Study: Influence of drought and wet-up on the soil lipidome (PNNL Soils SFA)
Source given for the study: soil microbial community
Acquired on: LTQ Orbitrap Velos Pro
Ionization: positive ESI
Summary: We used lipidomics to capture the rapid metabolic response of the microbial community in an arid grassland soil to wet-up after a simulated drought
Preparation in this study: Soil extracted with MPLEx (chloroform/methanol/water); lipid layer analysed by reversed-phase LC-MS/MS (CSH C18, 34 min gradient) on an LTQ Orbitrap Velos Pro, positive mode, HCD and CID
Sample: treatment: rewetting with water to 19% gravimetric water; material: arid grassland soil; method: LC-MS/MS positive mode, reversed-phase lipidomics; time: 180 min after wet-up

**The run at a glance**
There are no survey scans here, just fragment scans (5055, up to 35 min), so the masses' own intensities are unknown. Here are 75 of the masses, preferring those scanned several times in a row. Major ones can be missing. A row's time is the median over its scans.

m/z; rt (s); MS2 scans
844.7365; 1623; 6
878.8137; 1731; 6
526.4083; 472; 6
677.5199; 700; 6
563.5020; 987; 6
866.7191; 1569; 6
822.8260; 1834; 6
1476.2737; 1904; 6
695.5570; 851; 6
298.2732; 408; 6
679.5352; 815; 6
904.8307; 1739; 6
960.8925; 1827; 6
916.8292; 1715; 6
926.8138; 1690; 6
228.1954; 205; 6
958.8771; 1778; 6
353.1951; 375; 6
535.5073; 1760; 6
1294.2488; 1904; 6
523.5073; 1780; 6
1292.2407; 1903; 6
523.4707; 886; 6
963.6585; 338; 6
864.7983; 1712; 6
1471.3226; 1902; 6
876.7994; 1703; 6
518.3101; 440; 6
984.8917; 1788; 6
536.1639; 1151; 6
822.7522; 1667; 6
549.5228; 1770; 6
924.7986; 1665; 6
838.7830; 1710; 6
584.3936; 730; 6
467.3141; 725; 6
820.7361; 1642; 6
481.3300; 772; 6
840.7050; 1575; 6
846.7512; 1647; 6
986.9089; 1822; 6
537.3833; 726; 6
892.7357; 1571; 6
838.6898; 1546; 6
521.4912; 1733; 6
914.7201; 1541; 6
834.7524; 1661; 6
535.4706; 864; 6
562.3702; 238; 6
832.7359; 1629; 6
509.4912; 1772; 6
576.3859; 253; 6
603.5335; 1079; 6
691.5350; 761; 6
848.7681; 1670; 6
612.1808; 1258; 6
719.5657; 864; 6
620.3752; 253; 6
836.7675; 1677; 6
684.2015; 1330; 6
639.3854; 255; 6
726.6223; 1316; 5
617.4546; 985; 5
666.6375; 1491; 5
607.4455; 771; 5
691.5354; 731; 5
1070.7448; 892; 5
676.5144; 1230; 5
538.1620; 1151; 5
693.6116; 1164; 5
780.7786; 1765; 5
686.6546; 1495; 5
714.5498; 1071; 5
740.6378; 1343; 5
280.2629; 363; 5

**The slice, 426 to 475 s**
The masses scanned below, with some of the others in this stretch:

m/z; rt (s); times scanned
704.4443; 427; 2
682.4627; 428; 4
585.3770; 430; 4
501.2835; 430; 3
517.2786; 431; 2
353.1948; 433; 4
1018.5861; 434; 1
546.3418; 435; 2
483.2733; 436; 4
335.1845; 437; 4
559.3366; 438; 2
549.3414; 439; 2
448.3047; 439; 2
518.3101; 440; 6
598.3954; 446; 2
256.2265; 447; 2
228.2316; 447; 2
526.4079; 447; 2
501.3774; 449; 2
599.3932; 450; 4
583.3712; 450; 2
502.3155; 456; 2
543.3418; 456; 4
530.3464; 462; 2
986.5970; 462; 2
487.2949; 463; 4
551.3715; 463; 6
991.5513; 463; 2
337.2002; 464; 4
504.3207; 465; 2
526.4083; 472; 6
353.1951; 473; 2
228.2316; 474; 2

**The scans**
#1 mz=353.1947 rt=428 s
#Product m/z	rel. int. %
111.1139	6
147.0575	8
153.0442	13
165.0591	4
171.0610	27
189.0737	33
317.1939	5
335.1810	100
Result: Composition C19H29O6+; not identified further. This scan alone may not settle the call.

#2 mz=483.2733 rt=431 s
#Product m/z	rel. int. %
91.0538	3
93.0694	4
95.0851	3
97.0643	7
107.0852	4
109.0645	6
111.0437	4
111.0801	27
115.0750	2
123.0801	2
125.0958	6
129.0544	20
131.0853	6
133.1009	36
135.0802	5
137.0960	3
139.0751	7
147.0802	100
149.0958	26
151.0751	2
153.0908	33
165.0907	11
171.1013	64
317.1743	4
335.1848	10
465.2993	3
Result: Tentative composition C29H39O6+.
Ranked candidates for C29H38O6 [M+H]+: C=CCC1OC(c2ccc(CCC)cc2)OC2C(C(O)CO)OC(c3ccc(CCC)cc3)OC12 0.11; not listed 0.89
Peak formulas, by exact mass: 335.1848 C19H27O5+; 317.1743 C19H25O4+; 171.1013 C9H15O3+; 165.0907 C10H13O2+; 153.0908 C9H13O2+; 149.0958 C10H13O+; 147.0802 C10H11O+; 139.0751 C8H11O2+; 135.0802 C9H11O+; 133.1009 C10H13+; 131.0853 C10H11+; 129.0544 C6H9O3+; 125.0958 C8H13O+; 111.0801 C7H11O+; 109.0645 C7H9O+; 107.0852 C8H11+; 97.0643 C6H9O+; 93.0694 C7H9+

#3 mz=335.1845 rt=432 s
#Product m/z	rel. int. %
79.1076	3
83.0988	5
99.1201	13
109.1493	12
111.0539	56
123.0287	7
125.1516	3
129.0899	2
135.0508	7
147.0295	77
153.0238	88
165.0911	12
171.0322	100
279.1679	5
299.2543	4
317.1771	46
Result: Composition C19H27O5+; not identified further. This ion alone may not settle the call. Some main peaks are unassigned, so the spectrum may be mixed.

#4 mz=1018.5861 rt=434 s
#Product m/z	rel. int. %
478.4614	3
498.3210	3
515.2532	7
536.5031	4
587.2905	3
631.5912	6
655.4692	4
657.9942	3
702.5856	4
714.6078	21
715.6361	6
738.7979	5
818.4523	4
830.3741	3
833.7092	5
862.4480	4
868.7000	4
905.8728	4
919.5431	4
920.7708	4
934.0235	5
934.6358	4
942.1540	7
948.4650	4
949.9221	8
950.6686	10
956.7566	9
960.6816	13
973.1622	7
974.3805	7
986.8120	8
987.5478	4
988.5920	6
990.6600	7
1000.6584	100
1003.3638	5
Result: Tentative composition C58H84NO14+. This ion alone may not settle the call.

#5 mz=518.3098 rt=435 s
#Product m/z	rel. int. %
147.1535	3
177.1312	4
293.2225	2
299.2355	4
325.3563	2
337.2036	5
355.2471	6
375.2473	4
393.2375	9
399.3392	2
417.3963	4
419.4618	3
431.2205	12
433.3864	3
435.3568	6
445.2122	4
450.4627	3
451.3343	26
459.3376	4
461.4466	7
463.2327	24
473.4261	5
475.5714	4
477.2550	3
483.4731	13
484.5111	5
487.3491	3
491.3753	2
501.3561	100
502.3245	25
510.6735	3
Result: Tentative composition C29H44NO7+. This ion alone may not settle the call. Some main peaks are unassigned, so the spectrum may be mixed.

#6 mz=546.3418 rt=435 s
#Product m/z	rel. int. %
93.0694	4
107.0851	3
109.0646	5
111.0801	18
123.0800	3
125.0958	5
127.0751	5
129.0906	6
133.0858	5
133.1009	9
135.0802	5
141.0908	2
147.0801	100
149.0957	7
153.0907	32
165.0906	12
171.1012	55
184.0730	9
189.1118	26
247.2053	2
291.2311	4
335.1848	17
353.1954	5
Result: Tentative composition C31H48NO7+.
Peak formulas, by exact mass: 353.1954 C19H29O6+; 335.1848 C19H27O5+; 189.1118 C9H17O4+; 171.1012 C9H15O3+; 165.0906 C10H13O2+; 153.0907 C9H13O2+; 149.0957 C10H13O+; 147.0801 C10H11O+; 135.0802 C9H11O+; 133.1009 C10H13+; 129.0906 C7H13O2+; 127.0751 C7H11O2+; 125.0958 C8H13O+; 111.0801 C7H11O+; 109.0646 C7H9O+

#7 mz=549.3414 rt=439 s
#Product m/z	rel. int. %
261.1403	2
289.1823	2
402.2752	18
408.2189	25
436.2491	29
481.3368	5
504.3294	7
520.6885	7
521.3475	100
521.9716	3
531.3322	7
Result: Likely formula C32H44N4O4 ([M+H]+, ion C32H45N4O4+). Likely class: Carboxylic acids and derivatives. This scan alone may not settle the call.
Peak formulas, by exact mass: 531.3322 C32H43N4O3+ (H2O lost); 521.3475 C31H45N4O3+ (CO lost); 436.2491 C30H32N2O+•

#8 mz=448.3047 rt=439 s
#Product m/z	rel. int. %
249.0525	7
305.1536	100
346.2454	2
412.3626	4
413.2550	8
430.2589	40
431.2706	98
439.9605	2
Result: Composition C26H42NO5+; not identified further. This scan alone may not settle the call. Some main peaks are unassigned, so the spectrum may be mixed.

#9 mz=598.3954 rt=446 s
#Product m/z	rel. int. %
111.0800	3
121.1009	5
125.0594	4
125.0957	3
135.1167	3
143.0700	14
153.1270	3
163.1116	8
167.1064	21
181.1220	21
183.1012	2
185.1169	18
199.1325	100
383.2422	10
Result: Likely ADC toxin 1, CCC1CC2CCC(O2)C(C)C(=O)OC(CC)CC2CCC(O2)C(C)C(=O)OC(C)CC2CCC(O2)C(C)C(=O)O1 (C32H52O9, [M+NH4]+). Likely class: Macrolides and analogues.
Ranked candidates for C32H52O9 [M+NH4]+: ADC toxin 1, CCC1CC2CCC(O2)C(C)C(=O)OC(CC)CC2CCC(O2)C(C)C(=O)OC(C)CC2CCC(O2)C(C)C(=O)O1 0.78; not listed 0.22
Peak formulas, by exact mass: 383.2422 C21H35O6+; 199.1325 C11H19O3+; 185.1169 C10H17O3+; 181.1220 C11H17O2+; 167.1064 C10H15O2+; 163.1116 C11H15O+; 143.0700 C7H11O3+; 125.0594 C7H9O2+; 121.1009 C9H13+

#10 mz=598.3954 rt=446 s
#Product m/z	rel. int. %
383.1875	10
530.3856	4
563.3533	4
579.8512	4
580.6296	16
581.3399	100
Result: Composition C32H56NO9+; not identified further. This scan alone may not settle the call. Some main peaks are unassigned, so the spectrum may be mixed.

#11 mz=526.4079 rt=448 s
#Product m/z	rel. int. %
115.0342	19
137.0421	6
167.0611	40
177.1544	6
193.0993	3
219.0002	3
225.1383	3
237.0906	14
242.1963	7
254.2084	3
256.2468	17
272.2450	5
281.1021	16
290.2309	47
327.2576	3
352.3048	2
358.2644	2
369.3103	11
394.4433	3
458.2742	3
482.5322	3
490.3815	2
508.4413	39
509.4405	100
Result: Tentative composition C30H56NO6+. This scan alone may not settle the call. Some main peaks are unassigned, so the spectrum may be mixed.

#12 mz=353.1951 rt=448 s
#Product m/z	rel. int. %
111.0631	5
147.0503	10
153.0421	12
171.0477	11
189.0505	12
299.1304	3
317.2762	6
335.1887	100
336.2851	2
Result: Composition C19H29O6+; not identified further. This scan alone may not settle the call.

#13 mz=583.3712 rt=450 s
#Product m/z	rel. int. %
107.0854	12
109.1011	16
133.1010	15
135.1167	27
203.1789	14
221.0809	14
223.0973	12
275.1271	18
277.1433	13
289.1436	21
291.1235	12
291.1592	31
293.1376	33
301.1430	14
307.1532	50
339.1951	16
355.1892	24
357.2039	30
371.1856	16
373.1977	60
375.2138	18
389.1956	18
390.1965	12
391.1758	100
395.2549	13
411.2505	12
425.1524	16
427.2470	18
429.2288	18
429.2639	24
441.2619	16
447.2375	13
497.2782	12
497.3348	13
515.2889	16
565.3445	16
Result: By mass alone: 135.1167 C10H15+, 133.1010 C10H13+, 109.1011 C8H13+, 107.0854 C8H11+.

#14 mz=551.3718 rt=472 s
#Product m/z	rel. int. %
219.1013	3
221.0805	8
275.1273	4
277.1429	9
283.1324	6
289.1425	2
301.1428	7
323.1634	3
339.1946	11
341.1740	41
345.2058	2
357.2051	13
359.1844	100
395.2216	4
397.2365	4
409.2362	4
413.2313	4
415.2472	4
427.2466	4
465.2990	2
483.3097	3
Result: Likely formula C35H50O5 ([M+H]+, ion C35H51O5+). Likely class: Prenol lipids.
Peak formulas, by exact mass: 409.2362 C26H33O4+; 397.2365 C25H33O4+; 359.1844 C21H27O5+; 357.2051 C22H29O4+; 341.1740 C21H25O4+; 339.1946 C22H27O3+; 301.1428 C18H21O4+; 283.1324 C18H19O3+; 277.1429 C16H21O4+; 221.0805 C12H13O4+

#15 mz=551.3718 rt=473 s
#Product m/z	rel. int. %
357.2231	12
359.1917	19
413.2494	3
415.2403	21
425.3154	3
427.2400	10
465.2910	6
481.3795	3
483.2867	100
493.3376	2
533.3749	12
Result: Tentative composition C35H51O5+. This scan alone may not settle the call. Some main peaks are unassigned, so the spectrum may be mixed.

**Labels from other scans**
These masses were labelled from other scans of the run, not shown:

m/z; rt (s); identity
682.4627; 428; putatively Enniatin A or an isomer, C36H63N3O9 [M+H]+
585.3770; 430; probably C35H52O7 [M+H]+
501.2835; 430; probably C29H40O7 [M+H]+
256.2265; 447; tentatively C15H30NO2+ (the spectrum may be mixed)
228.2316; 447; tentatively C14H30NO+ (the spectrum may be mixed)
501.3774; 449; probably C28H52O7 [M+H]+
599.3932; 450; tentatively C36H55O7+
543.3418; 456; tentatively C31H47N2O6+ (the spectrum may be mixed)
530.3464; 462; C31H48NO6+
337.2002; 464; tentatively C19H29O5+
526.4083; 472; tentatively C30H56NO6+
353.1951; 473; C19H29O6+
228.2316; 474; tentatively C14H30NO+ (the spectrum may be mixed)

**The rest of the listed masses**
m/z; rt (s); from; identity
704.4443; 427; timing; probably [M+Na]+ of the molecule that gives 682.4627 (putatively Enniatin A or an isomer)
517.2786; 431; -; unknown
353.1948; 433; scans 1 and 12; probably C19H29O6+
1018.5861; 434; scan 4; tentatively C58H84NO14+
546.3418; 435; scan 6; tentatively C31H48NO7+
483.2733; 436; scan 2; tentatively C29H39O6+
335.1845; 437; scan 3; probably C19H27O5+ (the spectrum may be mixed)
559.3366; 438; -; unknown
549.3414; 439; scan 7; probably C32H44N4O4 [M+H]+
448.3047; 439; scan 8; probably C26H42NO5+ (the spectrum may be mixed)
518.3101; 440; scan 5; tentatively C29H44NO7+ (the spectrum may be mixed)
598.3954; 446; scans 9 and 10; likely ADC toxin 1, C32H52O9 [M+NH4]+
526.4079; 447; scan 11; tentatively C30H56NO6+ (the spectrum may be mixed)
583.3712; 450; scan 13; unknown
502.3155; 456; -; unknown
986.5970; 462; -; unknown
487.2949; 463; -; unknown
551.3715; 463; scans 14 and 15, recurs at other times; probably C35H50O5 [M+H]+ (perhaps background, or a peak's tail)
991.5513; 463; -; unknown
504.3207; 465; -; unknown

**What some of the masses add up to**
- At 428 s, 2 masses probably come from one molecule, putatively Enniatin A or an isomer (C36H63N3O9): 682.4627 [M+H]+ and 704.4443 [M+Na]+.